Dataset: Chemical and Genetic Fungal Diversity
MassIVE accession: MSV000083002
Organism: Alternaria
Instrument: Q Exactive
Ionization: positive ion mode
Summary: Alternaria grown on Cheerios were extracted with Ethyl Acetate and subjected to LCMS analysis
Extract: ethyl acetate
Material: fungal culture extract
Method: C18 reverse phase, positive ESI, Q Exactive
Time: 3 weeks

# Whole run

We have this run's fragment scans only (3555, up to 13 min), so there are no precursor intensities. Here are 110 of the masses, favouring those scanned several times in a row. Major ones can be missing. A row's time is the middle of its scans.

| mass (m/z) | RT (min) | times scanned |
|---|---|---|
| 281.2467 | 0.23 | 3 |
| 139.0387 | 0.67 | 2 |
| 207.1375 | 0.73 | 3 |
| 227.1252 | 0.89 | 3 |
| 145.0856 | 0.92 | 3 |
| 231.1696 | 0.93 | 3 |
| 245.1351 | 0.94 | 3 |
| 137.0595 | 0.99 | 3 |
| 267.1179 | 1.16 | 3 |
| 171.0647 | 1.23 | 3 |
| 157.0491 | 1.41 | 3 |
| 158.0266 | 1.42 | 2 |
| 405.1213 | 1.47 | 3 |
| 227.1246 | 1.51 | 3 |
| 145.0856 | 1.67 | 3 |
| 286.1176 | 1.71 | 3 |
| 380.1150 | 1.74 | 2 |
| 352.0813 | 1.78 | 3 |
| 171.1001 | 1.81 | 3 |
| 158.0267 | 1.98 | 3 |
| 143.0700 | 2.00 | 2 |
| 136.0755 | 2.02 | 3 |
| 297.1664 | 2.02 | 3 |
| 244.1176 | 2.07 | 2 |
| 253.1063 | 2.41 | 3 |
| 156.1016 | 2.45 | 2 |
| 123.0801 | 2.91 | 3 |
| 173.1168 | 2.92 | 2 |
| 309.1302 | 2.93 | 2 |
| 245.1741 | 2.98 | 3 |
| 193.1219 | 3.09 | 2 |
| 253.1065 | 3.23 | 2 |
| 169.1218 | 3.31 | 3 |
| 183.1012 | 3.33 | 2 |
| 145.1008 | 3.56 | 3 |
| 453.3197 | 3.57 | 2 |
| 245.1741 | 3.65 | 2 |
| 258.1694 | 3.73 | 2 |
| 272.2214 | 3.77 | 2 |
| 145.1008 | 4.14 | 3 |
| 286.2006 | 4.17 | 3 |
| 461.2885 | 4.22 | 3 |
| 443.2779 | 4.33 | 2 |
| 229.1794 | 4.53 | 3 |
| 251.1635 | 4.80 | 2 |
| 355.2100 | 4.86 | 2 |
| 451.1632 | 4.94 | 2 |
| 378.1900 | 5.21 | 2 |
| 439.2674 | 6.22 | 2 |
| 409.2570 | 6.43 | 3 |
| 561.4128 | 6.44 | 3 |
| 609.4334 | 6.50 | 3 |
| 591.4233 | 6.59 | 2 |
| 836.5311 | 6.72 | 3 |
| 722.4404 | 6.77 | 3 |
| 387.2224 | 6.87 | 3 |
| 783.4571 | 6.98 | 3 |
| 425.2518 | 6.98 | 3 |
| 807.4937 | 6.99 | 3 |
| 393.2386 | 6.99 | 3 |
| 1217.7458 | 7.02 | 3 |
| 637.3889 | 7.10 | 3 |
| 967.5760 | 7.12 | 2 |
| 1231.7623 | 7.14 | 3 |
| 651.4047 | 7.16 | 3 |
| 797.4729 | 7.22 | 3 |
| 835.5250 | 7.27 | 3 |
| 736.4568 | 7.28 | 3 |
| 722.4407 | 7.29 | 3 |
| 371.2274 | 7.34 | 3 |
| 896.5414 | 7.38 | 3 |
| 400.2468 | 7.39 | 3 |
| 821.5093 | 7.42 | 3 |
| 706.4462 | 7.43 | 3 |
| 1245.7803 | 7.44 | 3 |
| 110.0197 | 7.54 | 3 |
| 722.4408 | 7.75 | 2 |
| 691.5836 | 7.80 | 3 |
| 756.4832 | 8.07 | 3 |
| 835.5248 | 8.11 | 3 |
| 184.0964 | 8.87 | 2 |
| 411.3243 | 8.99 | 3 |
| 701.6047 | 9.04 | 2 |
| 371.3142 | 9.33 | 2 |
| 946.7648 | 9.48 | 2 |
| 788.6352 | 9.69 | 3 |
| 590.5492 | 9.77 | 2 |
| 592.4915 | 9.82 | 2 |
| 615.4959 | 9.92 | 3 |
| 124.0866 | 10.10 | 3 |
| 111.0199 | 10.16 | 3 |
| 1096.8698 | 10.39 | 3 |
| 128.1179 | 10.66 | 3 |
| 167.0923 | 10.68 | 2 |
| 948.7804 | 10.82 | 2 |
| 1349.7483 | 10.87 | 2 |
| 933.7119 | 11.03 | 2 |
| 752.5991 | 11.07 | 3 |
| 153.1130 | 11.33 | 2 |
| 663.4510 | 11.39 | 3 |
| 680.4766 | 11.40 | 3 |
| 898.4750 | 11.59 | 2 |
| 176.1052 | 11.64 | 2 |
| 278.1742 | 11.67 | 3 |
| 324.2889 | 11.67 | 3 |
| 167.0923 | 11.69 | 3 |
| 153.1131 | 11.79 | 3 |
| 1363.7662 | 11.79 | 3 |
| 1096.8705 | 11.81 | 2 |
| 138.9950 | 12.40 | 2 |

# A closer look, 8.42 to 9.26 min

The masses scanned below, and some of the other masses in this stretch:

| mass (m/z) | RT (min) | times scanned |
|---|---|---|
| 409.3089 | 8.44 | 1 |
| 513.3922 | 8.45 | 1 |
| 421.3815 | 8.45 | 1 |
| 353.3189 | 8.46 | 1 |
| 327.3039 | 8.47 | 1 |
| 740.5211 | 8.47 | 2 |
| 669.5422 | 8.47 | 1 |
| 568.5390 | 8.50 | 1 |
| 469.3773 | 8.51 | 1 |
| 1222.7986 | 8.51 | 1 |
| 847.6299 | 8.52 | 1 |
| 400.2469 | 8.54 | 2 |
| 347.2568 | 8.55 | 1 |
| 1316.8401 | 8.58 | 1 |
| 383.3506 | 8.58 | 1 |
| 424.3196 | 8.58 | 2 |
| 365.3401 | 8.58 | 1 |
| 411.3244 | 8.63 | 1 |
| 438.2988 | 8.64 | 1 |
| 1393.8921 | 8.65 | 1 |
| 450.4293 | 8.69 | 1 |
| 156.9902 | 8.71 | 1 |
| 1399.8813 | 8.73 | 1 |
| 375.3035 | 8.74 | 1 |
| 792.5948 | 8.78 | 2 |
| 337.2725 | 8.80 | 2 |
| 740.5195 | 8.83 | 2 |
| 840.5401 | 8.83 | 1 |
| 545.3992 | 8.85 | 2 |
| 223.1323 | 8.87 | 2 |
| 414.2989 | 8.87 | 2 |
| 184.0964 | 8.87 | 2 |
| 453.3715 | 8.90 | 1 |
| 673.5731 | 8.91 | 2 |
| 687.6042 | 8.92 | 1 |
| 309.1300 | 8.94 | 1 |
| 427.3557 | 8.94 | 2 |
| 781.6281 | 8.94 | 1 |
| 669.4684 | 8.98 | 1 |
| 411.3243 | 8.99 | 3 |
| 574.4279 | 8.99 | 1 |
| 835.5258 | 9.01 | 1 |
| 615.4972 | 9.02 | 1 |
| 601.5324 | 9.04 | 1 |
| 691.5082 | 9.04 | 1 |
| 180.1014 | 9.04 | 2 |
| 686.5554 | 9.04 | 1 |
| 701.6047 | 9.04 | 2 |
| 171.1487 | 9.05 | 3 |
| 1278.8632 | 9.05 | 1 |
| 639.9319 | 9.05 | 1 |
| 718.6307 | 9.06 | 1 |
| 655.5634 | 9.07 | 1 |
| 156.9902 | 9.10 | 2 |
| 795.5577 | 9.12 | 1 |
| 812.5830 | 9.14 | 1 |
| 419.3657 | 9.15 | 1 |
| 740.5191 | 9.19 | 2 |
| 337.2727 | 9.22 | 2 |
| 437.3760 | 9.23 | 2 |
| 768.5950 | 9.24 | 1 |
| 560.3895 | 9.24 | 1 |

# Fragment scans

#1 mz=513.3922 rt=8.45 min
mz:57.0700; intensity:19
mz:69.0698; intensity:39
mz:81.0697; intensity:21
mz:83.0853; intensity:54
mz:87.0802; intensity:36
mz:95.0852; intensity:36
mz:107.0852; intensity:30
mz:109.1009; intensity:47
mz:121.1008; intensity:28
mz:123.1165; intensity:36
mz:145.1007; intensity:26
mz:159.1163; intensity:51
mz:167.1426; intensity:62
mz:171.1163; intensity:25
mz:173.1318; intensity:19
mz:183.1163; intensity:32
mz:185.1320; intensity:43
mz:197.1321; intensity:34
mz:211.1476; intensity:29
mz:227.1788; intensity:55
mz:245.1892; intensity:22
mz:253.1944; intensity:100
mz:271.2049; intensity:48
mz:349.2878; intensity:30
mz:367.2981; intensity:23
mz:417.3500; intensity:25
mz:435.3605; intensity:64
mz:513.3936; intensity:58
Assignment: The ion is C33H53O4+.
Fragment ions: 57.0700 = C4H9+; 69.0698 = C5H9+; 81.0697 = C6H9+; 83.0853 = C6H11+; 87.0802 = C5H11O+; 95.0852 = C7H11+; 107.0852 = C8H11+; 109.1009 = C8H13+; 123.1165 = C9H15+; 145.1007 = C11H13+; 159.1163 = C12H15+; 167.1426 = C11H19O+; 171.1163 = C13H15+; 173.1318 = C13H17+; 183.1163 = C14H15+; 185.1320 = C14H17+; 197.1321 = C15H17+; 211.1476 = C16H19+; 227.1788 = C17H23+; 245.1892 = C17H25O+; 253.1944 = C19H25+; 271.2049 = C19H27O+; 349.2878 = C26H37+; 367.2981 = C26H39O+; 417.3500 = C31H45+; 435.3605 = C31H47O+ loss of C2H6O3; 513.3936 = precursor

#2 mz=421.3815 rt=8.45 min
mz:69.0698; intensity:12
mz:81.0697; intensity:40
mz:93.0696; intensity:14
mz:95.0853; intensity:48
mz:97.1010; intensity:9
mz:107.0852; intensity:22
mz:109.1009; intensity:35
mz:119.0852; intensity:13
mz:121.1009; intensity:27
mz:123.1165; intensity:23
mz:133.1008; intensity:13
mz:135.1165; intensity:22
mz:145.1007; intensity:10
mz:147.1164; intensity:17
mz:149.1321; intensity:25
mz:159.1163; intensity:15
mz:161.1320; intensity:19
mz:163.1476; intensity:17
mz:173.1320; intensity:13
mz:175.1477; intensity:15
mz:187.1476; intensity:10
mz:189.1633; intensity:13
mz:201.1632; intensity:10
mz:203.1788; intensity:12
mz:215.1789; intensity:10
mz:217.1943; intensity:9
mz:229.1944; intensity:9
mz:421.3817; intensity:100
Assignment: The ion is C31H49+.
Fragment ions: 69.0698 = C5H9+; 81.0697 = C6H9+; 93.0696 = C7H9+; 95.0853 = C7H11+; 97.1010 = C7H13+; 107.0852 = C8H11+; 109.1009 = C8H13+; 119.0852 = C9H11+; 123.1165 = C9H15+; 133.1008 = C10H13+; 135.1165 = C10H15+; 145.1007 = C11H13+; 147.1164 = C11H15+; 149.1321 = C11H17+; 159.1163 = C12H15+; 161.1320 = C12H17+; 163.1476 = C12H19+; 173.1320 = C13H17+; 175.1477 = C13H19+; 187.1476 = C14H19+; 189.1633 = C14H21+; 201.1632 = C15H21+; 203.1788 = C15H23+; 215.1789 = C16H23+; 217.1943 = C16H25+; 229.1944 = C17H25+; 421.3817 = precursor

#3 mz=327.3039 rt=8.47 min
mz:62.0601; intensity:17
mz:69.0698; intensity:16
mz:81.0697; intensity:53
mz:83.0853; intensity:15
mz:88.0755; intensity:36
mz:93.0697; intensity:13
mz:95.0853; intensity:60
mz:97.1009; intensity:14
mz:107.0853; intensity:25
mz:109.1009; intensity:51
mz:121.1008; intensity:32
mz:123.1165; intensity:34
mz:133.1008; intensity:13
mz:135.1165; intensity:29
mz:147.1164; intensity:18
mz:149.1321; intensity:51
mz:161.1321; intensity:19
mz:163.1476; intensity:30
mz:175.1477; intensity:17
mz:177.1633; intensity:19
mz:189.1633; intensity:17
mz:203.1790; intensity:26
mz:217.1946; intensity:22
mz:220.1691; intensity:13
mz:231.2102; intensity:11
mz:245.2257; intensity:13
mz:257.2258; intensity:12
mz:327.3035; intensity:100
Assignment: The ion is C24H39+.
Fragment ions: 69.0698 = C5H9+; 81.0697 = C6H9+; 83.0853 = C6H11+; 93.0697 = C7H9+; 95.0853 = C7H11+; 97.1009 = C7H13+; 107.0853 = C8H11+; 109.1009 = C8H13+; 123.1165 = C9H15+; 133.1008 = C10H13+; 135.1165 = C10H15+; 147.1164 = C11H15+; 149.1321 = C11H17+; 161.1321 = C12H17+; 163.1476 = C12H19+; 175.1477 = C13H19+; 177.1633 = C13H21+; 189.1633 = C14H21+; 203.1790 = C15H23+; 217.1946 = C16H25+; 231.2102 = C17H27+ loss of C7H12; 245.2257 = C18H29+ loss of C6H10; 257.2258 = C19H29+ loss of C5H10; 327.3035 = precursor

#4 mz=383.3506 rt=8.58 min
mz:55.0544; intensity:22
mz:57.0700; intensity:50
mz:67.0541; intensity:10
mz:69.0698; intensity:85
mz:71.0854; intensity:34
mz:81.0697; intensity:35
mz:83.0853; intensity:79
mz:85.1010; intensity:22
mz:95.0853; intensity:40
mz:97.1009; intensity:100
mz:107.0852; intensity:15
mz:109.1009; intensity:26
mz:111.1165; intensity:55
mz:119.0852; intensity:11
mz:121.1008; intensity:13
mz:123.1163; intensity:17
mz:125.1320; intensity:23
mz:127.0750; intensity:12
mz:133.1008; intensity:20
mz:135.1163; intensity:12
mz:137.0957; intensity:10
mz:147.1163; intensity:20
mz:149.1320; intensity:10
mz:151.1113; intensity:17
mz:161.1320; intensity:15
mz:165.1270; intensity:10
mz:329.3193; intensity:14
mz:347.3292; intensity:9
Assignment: A weak lead: FA 24:1;O, C24H46O3, [M+H]+.
Fragment ions: 55.0544 = C4H7+; 57.0700 = C4H9+; 67.0541 = C5H7+; 69.0698 = C5H9+; 71.0854 = C5H11+; 81.0697 = C6H9+; 83.0853 = C6H11+; 85.1010 = C6H13+; 95.0853 = C7H11+; 97.1009 = C7H13+; 107.0852 = C8H11+; 109.1009 = C8H13+; 111.1165 = C8H15+; 119.0852 = C9H11+; 123.1163 = C9H15+; 125.1320 = C9H17+; 127.0750 = C7H11O2+; 133.1008 = C10H13+; 135.1163 = C10H15+; 137.0957 = C9H13O+; 147.1163 = C11H15+; 149.1320 = C11H17+; 151.1113 = C10H15O+; 161.1320 = C12H17+; 165.1270 = C11H17O+; 329.3193 = C24H41+ loss of 3 H2O; 347.3292 = C24H43O+ loss of 2 H2O

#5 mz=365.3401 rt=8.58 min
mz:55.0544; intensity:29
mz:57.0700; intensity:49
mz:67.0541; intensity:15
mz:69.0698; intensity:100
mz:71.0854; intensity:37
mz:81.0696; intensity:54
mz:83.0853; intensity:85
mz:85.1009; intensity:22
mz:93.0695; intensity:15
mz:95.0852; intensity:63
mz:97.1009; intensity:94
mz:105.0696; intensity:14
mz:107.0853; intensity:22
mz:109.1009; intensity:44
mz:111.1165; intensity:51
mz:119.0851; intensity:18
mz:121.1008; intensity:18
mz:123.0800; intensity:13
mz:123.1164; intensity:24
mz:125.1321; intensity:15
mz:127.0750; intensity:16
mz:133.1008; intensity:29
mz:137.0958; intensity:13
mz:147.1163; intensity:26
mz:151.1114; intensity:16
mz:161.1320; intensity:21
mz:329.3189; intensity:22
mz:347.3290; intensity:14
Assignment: Elutes with scan 4, and the two masses fit one molecule, C24H46O3, as [M+H]+ there and [M+H-H2O]+ here. The ion is then C24H45O2+.
Fragment ions: 55.0544 = C4H7+; 57.0700 = C4H9+; 67.0541 = C5H7+; 69.0698 = C5H9+; 71.0854 = C5H11+; 81.0696 = C6H9+; 83.0853 = C6H11+; 85.1009 = C6H13+; 93.0695 = C7H9+; 95.0852 = C7H11+; 97.1009 = C7H13+; 105.0696 = C8H9+; 107.0853 = C8H11+; 109.1009 = C8H13+; 111.1165 = C8H15+; 119.0851 = C9H11+; 123.0800 = C8H11O+; 123.1164 = C9H15+; 125.1321 = C9H17+; 127.0750 = C7H11O2+; 133.1008 = C10H13+; 137.0958 = C9H13O+; 147.1163 = C11H15+; 151.1114 = C10H15O+; 161.1320 = C12H17+; 329.3189 = C24H41+ loss of 2 H2O; 347.3290 = C24H43O+ loss of H2O

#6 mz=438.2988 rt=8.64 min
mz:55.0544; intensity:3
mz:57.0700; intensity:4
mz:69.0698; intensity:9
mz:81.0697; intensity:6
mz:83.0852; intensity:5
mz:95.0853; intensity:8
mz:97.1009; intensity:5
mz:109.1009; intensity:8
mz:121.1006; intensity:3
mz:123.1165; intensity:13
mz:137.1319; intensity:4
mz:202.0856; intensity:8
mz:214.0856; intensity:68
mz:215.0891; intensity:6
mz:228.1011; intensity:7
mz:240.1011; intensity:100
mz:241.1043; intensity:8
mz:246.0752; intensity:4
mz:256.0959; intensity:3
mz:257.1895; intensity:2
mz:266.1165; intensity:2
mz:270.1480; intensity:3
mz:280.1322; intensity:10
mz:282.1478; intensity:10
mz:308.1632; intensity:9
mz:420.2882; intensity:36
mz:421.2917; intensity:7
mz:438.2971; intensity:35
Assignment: Ion C28H40NO3+, likely [M+H]+ of C28H39NO3; structure open.
Fragment ions: 69.0698 = C5H9+; 81.0697 = C6H9+; 83.0852 = C6H11+; 95.0853 = C7H11+; 97.1009 = C7H13+; 109.1009 = C8H13+; 123.1165 = C9H15+; 137.1319 = C10H17+; 202.0856 = C12H12NO2+; 214.0856 = C13H12NO2+; 228.1011 = C14H14NO2+; 240.1011 = C15H14NO2+; 280.1322 = C18H18NO2+; 282.1478 = C18H20NO2+; 308.1632 = C20H22NO2+; 420.2882 = C28H38NO2+ loss of H2O; 438.2971 = precursor

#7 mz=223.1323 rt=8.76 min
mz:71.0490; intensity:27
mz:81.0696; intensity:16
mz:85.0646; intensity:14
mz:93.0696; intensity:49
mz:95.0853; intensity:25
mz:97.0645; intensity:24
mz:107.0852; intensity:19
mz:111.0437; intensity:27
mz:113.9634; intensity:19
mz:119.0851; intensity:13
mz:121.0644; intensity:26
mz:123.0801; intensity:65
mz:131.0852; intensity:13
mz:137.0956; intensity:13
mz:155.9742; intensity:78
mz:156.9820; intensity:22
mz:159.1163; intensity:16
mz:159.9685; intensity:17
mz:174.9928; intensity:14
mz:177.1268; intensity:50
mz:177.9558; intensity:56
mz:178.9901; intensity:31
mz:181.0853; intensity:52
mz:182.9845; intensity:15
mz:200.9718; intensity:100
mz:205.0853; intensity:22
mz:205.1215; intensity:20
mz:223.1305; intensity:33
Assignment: Tentative composition C13H19O3+.
Fragment ions: 71.0490 = C4H7O+; 81.0696 = C6H9+; 85.0646 = C5H9O+; 93.0696 = C7H9+; 95.0853 = C7H11+; 97.0645 = C6H9O+; 107.0852 = C8H11+; 111.0437 = C6H7O2+; 119.0851 = C9H11+; 121.0644 = C8H9O+; 123.0801 = C8H11O+; 131.0852 = C10H11+ loss of C3H8O3; 137.0956 = C9H13O+ loss of C4H6O2; 159.1163 = C12H15+ loss of CH2O2 + H2O; 177.1268 = C12H17O+ loss of CH2O2; 181.0853 = C10H13O3+ loss of C3H6; 205.1215 = C13H17O2+ loss of H2O; 223.1305 = precursor

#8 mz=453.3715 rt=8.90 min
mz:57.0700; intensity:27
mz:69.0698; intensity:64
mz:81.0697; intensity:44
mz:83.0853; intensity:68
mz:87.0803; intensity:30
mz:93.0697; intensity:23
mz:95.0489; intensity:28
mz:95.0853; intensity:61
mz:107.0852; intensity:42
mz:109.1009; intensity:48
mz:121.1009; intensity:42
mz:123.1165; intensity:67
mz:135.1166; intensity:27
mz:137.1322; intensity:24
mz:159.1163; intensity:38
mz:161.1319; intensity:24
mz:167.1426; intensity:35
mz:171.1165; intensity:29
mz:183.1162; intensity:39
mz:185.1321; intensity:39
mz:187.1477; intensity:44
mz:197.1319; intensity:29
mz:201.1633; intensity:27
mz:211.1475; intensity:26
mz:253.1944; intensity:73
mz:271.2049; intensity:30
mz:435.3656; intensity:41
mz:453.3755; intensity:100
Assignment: Ranked ion formulas (unconfirmed): C31H49O2+, score 0.84. Under C31H49O2+: peaks explained: 271.2049 C19H27O+, 253.1944 C19H25+, 211.1475 C16H19+, 201.1633 C15H21+, 197.1319 C15H17+, 187.1477 C14H19+, 185.1321 C14H17+, 183.1162 C14H15+, 171.1165 C13H15+, 167.1426 C11H19O+, 161.1319 C12H17+, 159.1163 C12H15+, 137.1322 C10H17+, 135.1166 C10H15+, 123.1165 C9H15+, 109.1009 C8H13+, 107.0852 C8H11+, 95.0853 C7H11+, 95.0489 C6H7O+, 93.0697 C7H9+, 87.0803 C5H11O+, 83.0853 C6H11+, 81.0697 C6H9+, 69.0698 C5H9+, 57.0700 C4H9+. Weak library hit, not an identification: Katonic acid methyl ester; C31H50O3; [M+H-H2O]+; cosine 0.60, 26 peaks.

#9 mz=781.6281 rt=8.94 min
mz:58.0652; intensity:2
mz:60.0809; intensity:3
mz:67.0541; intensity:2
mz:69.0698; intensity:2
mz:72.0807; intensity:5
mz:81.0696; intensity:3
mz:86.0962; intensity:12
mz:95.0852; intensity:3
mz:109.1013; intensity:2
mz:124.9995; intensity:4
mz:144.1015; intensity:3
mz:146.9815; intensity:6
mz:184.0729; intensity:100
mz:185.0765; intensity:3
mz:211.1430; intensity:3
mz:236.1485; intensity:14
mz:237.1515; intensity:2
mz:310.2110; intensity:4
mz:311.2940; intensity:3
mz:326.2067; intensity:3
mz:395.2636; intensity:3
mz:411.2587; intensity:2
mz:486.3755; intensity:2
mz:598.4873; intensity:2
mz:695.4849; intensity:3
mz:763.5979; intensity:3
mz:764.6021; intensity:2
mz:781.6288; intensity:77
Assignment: Low-mass fragments fit 86.0962 C5H12N+, 72.0807 C4H10N+.

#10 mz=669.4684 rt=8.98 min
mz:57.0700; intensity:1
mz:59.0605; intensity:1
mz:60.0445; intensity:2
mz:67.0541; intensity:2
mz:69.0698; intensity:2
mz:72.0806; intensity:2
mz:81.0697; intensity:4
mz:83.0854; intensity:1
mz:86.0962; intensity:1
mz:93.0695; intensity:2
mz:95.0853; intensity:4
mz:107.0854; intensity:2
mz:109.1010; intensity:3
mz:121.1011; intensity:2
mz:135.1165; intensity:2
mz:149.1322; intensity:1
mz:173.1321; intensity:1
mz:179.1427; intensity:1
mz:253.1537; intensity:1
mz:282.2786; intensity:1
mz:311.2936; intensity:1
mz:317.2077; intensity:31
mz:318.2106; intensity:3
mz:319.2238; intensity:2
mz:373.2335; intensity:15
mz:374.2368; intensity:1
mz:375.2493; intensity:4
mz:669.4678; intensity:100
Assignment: Tentative composition C39H66NaO7+.
Fragment ions: 57.0700 = C4H9+; 67.0541 = C5H7+; 69.0698 = C5H9+; 81.0697 = C6H9+; 83.0854 = C6H11+; 93.0695 = C7H9+; 95.0853 = C7H11+; 107.0854 = C8H11+; 109.1010 = C8H13+; 135.1165 = C10H15+; 311.2936 = C20H39O2+; 317.2077 = C18H30NaO3+; 319.2238 = C18H32NaO3+; 373.2335 = C21H34NaO4+; 375.2493 = C21H36NaO4+; 669.4678 = precursor

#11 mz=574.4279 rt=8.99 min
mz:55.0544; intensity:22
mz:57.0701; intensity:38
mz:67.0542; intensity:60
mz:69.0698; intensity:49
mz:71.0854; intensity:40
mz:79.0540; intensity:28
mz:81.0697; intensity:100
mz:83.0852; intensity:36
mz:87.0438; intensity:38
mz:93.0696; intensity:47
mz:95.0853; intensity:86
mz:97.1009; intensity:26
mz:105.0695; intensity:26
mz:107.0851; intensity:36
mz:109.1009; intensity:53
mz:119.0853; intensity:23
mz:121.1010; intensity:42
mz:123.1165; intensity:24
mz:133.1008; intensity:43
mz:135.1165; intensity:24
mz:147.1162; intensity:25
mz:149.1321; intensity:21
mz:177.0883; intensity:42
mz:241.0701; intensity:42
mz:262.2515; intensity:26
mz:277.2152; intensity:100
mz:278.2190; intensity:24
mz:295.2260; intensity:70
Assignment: Low-mass fragments fit 149.1321 C11H17+, 147.1162 C11H15+, 135.1165 C10H15+, 133.1008 C10H13+, 123.1165 C9H15+, 119.0853 C9H11+, 109.1009 C8H13+, 107.0851 C8H11+, 105.0695 C8H9+, 97.1009 C7H13+, 95.0853 C7H11+, 93.0696 C7H9+, 87.0438 C4H7O2+, 83.0852 C6H11+, 81.0697 C6H9+, 79.0540 C6H7+, 71.0854 C5H11+, 69.0698 C5H9+, 67.0542 C5H7+, 57.0701 C4H9+, 55.0544 C4H7+. Ranked ion formulas (unconfirmed): C31H60NO8+, score 0.17.

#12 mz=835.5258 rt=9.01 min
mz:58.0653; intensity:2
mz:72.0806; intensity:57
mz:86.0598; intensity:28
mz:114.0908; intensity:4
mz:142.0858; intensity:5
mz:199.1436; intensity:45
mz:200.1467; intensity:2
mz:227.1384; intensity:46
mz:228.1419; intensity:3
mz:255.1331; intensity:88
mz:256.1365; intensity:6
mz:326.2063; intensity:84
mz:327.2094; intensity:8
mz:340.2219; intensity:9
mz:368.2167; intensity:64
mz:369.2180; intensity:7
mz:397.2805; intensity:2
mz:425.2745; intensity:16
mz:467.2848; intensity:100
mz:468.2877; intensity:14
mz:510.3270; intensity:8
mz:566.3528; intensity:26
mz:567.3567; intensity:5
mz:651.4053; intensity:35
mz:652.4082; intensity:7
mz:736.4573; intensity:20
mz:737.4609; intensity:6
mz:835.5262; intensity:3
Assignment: Low-mass fragments fit 86.0598 C4H8NO+, 72.0806 C4H10N+.

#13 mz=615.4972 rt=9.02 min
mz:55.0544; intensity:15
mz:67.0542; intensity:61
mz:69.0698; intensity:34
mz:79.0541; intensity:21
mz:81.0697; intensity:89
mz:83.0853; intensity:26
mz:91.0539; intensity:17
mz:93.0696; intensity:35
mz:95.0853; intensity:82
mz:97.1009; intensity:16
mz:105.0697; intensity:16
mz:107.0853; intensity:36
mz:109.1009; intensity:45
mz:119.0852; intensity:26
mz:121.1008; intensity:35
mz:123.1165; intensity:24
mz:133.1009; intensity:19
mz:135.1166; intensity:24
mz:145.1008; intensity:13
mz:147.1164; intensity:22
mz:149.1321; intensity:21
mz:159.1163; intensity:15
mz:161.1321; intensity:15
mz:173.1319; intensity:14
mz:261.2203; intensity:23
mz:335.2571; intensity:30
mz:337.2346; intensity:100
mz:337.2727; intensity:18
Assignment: The ion is C39H67O5+. Class: Glycerolipids.
Fragment ions: 55.0544 = C4H7+; 67.0542 = C5H7+; 69.0698 = C5H9+; 79.0541 = C6H7+; 81.0697 = C6H9+; 83.0853 = C6H11+; 91.0539 = C7H7+; 93.0696 = C7H9+; 95.0853 = C7H11+; 97.1009 = C7H13+; 105.0697 = C8H9+; 107.0853 = C8H11+; 109.1009 = C8H13+; 119.0852 = C9H11+; 123.1165 = C9H15+; 133.1009 = C10H13+; 135.1166 = C10H15+; 145.1008 = C11H13+; 147.1164 = C11H15+; 149.1321 = C11H17+; 159.1163 = C12H15+; 161.1321 = C12H17+; 173.1319 = C13H17+; 261.2203 = C18H29O+; 335.2571 = C21H35O3+; 337.2727 = C21H37O3+

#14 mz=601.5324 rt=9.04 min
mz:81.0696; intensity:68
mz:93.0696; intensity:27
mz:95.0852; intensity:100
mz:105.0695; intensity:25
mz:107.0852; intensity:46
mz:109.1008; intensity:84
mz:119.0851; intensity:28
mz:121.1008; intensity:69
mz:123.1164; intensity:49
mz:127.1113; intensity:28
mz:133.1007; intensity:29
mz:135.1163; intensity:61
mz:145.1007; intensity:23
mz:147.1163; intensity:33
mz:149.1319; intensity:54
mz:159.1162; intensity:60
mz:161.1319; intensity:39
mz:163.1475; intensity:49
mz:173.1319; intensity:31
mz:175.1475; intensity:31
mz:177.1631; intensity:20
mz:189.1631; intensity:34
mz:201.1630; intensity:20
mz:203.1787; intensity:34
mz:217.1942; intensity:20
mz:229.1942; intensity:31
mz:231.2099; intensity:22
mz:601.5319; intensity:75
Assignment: Ranked ion formulas (unconfirmed): C43H69O+, score 0.88. The first would be C43H68O as [M+H]+. Under C43H69O+: fragment formulas: 231.2099 C17H27+, 229.1942 C17H25+, 217.1942 C16H25+, 203.1787 C15H23+, 201.1630 C15H21+, 189.1631 C14H21+, 177.1631 C13H21+, 175.1475 C13H19+, 173.1319 C13H17+, 163.1475 C12H19+, 161.1319 C12H17+, 159.1162 C12H15+, 149.1319 C11H17+, 147.1163 C11H15+, 145.1007 C11H13+, 135.1163 C10H15+, 133.1007 C10H13+, 127.1113 C8H15O+, 123.1164 C9H15+, 119.0851 C9H11+, 109.1008 C8H13+, 107.0852 C8H11+, 105.0695 C8H9+, 95.0852 C7H11+, 93.0696 C7H9+, 81.0696 C6H9+.

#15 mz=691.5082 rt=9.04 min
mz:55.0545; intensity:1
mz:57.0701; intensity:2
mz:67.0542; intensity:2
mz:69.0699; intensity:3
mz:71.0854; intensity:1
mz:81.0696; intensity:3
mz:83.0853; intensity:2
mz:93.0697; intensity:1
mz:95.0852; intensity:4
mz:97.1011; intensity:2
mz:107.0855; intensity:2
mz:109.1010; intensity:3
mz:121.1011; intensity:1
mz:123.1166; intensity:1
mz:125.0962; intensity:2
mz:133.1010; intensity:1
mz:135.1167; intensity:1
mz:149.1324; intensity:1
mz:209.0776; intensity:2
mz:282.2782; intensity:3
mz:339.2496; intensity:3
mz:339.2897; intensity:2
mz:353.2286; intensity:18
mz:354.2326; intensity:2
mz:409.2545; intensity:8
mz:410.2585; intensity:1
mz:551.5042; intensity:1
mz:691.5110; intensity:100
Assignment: Low-mass fragments fit 149.1324 C11H17+, 135.1167 C10H15+, 133.1010 C10H13+, 125.0962 C8H13O+, 123.1166 C9H15+, 109.1010 C8H13+, 107.0855 C8H11+, 97.1011 C7H13+, 95.0852 C7H11+, 93.0697 C7H9+, 83.0853 C6H11+, 81.0696 C6H9+, 71.0854 C5H11+, 69.0699 C5H9+, 67.0542 C5H7+, 57.0701 C4H9+, 55.0545 C4H7+. Ranked ion formulas (unconfirmed): C36H71N2O10+, score 0.33; C39H72NaO8+, score 0.10.

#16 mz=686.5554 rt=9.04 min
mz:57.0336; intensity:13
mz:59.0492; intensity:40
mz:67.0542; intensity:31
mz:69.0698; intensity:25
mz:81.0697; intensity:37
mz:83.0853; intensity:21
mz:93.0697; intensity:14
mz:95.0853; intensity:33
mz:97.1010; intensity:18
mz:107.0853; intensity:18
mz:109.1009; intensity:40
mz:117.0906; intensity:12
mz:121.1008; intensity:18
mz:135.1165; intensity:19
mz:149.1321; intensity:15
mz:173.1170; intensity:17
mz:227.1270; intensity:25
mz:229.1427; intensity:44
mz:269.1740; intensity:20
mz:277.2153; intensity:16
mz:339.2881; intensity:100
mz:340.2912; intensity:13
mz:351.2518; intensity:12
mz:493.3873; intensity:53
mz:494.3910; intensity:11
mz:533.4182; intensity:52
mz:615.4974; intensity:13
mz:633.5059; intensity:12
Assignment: Tentative composition C39H76NO8+.
Fragment ions: 57.0336 = C3H5O+; 59.0492 = C3H7O+; 67.0542 = C5H7+; 69.0698 = C5H9+; 81.0697 = C6H9+; 83.0853 = C6H11+; 93.0697 = C7H9+; 95.0853 = C7H11+; 97.1010 = C7H13+; 107.0853 = C8H11+; 109.1009 = C8H13+; 117.0906 = C6H13O2+; 135.1165 = C10H15+; 149.1321 = C11H17+; 173.1170 = C9H17O3+; 227.1270 = C12H19O4+; 229.1427 = C12H21O4+; 269.1740 = C15H25O4+; 277.2153 = C18H29O2+; 339.2881 = C21H39O3+; 351.2518 = C21H35O4+; 615.4974 = C39H67O5+; 633.5059 = C39H69O6+ loss of 2 H2O + NH3

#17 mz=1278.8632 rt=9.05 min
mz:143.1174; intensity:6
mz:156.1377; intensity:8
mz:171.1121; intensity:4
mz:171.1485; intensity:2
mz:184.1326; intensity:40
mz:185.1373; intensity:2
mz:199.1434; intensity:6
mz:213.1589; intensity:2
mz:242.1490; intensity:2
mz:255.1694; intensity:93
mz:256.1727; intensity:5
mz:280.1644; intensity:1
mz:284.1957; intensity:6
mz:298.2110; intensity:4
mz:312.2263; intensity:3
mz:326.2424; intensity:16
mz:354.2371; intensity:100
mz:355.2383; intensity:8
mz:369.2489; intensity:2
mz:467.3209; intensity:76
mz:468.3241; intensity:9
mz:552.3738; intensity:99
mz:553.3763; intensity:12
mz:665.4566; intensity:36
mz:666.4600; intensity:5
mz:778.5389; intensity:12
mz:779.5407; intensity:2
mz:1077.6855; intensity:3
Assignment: Low-mass fragments fit 156.1377 C9H18NO+, 143.1174 C7H15N2O+.

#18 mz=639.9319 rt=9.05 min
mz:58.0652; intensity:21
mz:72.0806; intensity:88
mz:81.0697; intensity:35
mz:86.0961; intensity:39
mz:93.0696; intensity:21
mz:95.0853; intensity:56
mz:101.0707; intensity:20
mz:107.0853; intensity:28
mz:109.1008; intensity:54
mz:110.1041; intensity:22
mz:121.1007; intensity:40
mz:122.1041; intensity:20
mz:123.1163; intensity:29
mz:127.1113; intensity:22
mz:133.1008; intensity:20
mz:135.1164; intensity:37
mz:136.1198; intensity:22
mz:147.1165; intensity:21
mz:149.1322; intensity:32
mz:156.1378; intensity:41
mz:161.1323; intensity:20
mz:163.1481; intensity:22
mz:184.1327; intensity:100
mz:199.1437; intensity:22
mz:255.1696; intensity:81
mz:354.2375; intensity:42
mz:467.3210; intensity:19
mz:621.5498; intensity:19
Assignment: Low-mass fragments fit 163.1481 C12H19+, 161.1323 C12H17+, 156.1378 C9H18NO+, 149.1322 C11H17+, 147.1165 C11H15+, 135.1164 C10H15+, 133.1008 C10H13+, 127.1113 C8H15O+, 123.1163 C9H15+, 109.1008 C8H13+, 107.0853 C8H11+, 101.0707 C4H9N2O+, 95.0853 C7H11+, 93.0696 C7H9+, 86.0961 C5H12N+, 81.0697 C6H9+, 72.0806 C4H10N+, 58.0652 C3H8N+. Often a marker: 86.0961 (leucine or isoleucine immonium); isomers are possible.

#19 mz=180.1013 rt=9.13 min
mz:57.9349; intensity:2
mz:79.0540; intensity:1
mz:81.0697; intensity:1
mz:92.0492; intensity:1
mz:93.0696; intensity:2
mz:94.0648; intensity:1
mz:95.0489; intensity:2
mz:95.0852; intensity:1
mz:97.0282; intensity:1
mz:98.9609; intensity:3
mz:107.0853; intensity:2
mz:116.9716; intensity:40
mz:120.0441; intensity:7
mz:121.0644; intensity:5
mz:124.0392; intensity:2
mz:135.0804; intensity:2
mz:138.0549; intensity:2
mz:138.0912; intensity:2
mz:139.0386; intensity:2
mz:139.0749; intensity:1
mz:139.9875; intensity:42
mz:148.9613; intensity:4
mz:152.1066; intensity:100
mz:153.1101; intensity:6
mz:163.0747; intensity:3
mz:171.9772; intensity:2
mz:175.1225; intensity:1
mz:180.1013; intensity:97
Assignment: Likely fusaric acid, CCCCc1ccc(C(=O)O)nc1 (C10H13NO2, [M+H]+). Class: Pyridines and derivatives.
Candidates for C10H13NO2 [M+H]+, with the chance of each: fusaric acid, CCCCc1ccc(C(=O)O)nc1: 80%; none of these: 20%
Fragment ions: 120.0441 = C7H6NO+ loss of C3H8O; 121.0644 = C8H9O+ loss of C2H5NO; 152.1066 = C9H14NO+ loss of CO; 180.1013 = precursor

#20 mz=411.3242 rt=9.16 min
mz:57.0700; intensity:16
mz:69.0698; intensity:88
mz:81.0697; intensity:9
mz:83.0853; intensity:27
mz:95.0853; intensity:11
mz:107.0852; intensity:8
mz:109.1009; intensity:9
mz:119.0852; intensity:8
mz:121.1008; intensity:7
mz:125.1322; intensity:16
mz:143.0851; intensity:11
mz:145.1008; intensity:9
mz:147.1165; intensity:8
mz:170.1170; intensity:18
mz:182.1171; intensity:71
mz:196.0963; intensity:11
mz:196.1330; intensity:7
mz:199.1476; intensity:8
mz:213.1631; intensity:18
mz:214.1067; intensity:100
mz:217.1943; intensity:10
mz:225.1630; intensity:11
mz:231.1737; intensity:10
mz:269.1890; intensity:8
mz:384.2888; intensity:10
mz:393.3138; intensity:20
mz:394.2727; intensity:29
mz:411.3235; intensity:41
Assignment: The ion is C28H43O2+. This scan alone may not settle the call.

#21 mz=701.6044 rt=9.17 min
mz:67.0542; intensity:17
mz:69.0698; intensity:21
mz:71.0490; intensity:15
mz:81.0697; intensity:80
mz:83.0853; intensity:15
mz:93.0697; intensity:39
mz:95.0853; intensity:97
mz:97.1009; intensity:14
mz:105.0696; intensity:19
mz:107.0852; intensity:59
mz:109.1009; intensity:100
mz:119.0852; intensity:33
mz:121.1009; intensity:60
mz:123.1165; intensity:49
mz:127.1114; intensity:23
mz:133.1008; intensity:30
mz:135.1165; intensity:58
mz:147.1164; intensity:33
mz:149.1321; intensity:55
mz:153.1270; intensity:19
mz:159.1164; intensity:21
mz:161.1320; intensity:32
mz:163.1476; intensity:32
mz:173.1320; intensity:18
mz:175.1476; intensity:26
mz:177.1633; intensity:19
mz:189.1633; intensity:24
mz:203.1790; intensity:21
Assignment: Ranked ion formulas (unconfirmed): C45H81O5+, score 0.78. The first would be C45H80O5 as [M+H]+. Under C45H81O5+: assigned product ions: 203.1790 C15H23+, 189.1633 C14H21+, 177.1633 C13H21+, 175.1476 C13H19+, 173.1320 C13H17+, 163.1476 C12H19+, 161.1320 C12H17+, 159.1164 C12H15+, 153.1270 C10H17O+, 149.1321 C11H17+, 147.1164 C11H15+, 135.1165 C10H15+, 133.1008 C10H13+, 127.1114 C8H15O+, 123.1165 C9H15+, 119.0852 C9H11+, 109.1009 C8H13+, 107.0852 C8H11+, 105.0696 C8H9+, 97.1009 C7H13+, 95.0853 C7H11+, 93.0697 C7H9+, 83.0853 C6H11+, 81.0697 C6H9+, 71.0490 C4H7O+, 69.0698 C5H9+, 67.0542 C5H7+. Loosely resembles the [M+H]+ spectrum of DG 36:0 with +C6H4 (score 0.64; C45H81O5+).

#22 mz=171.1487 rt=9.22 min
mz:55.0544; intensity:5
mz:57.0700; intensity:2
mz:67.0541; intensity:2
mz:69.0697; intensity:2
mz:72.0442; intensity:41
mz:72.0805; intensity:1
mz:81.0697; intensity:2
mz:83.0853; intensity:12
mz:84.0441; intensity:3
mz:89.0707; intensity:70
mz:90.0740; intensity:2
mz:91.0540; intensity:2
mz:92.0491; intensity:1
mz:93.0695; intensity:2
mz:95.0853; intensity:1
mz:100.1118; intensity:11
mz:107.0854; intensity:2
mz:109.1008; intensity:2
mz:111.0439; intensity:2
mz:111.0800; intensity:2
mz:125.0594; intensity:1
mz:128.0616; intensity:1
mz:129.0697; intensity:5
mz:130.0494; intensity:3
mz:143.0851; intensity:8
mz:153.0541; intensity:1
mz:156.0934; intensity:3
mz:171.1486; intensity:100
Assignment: Ion C9H19N2O+, likely [M+H]+ of C9H18N2O; structure open.
Candidates for C9H18N2O [M+H]+, with the chance of each: 3-Cyclohexyl-1,1-dimethylurea, CN(C)C(=O)NC1CCCCC1: 23%; none of these: 77%
Fragment ions: 55.0544 = C4H7+; 72.0442 = C3H6NO+ loss of C6H13N; 83.0853 = C6H11+ loss of C3H8N2O; 89.0707 = C3H9N2O+ loss of C6H10; 100.1118 = C6H14N+ loss of C3H5NO; 171.1486 = precursor

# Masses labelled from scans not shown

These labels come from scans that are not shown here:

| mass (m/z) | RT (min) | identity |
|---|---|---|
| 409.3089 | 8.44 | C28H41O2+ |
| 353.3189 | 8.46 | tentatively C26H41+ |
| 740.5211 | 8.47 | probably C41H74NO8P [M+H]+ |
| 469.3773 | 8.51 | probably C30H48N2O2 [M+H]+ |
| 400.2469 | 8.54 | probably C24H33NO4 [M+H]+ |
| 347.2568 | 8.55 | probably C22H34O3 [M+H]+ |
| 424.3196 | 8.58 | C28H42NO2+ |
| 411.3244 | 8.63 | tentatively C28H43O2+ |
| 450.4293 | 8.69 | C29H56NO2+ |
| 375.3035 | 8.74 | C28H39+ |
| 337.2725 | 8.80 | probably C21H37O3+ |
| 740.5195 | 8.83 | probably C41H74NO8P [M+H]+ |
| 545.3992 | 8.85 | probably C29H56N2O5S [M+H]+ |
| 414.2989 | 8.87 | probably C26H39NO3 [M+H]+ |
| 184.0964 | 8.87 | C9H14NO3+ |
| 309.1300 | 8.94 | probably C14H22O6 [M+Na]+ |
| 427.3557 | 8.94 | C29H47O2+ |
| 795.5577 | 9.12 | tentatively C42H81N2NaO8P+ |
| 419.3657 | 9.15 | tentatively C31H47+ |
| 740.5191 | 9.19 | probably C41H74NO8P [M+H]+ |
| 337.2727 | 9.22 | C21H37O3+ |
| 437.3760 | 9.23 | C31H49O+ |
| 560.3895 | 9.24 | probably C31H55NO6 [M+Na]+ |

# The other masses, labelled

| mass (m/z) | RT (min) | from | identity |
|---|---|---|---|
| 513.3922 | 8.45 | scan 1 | C33H53O4+ |
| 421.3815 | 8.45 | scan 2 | C31H49+ |
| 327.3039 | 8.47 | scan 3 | C24H39+ |
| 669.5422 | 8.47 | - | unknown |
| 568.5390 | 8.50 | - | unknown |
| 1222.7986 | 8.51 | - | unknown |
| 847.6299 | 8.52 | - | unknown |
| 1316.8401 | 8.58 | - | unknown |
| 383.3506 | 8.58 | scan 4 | tentatively FA 24:1;O, C24H46O3 [M+H]+ |
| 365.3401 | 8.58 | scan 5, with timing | probably [M+H-H2O]+ of the molecule that gives 383.3506 (tentatively FA 24:1;O) |
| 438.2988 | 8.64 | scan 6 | probably C28H39NO3 [M+H]+ |
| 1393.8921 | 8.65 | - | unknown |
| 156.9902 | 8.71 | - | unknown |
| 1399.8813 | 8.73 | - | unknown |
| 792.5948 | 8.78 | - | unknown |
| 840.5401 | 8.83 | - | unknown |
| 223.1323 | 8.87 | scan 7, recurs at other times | tentatively C13H19O3+ (perhaps background, or a peak's tail) |
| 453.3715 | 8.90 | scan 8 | unknown |
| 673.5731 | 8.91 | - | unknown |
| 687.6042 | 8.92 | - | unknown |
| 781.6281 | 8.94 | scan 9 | unknown |
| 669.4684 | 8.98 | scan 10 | tentatively C39H66NaO7+ |
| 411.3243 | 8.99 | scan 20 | probably C28H43O2+ |
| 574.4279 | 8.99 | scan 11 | unknown |
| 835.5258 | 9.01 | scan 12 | unknown |
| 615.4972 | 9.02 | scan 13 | C39H67O5+ |
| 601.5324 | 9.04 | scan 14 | unknown |
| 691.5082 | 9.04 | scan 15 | unknown |
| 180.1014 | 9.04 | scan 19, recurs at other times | likely fusaric acid, C10H13NO2 [M+H]+ (perhaps background, or a peak's tail) |
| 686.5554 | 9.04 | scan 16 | tentatively C39H76NO8+ |
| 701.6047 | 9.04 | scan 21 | unknown |
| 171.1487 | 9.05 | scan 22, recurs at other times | probably C9H18N2O [M+H]+ (perhaps background, or a peak's tail) |
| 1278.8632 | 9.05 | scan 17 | unknown |
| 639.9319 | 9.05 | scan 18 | unknown |
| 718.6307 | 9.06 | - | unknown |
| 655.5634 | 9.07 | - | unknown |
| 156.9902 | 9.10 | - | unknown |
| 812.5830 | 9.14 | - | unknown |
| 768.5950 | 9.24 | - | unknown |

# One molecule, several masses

- At 8.58 min, 2 masses probably come from one molecule, tentatively FA 24:1;O (C24H46O3): 383.3506 [M+H]+ and 365.3401 [M+H-H2O]+.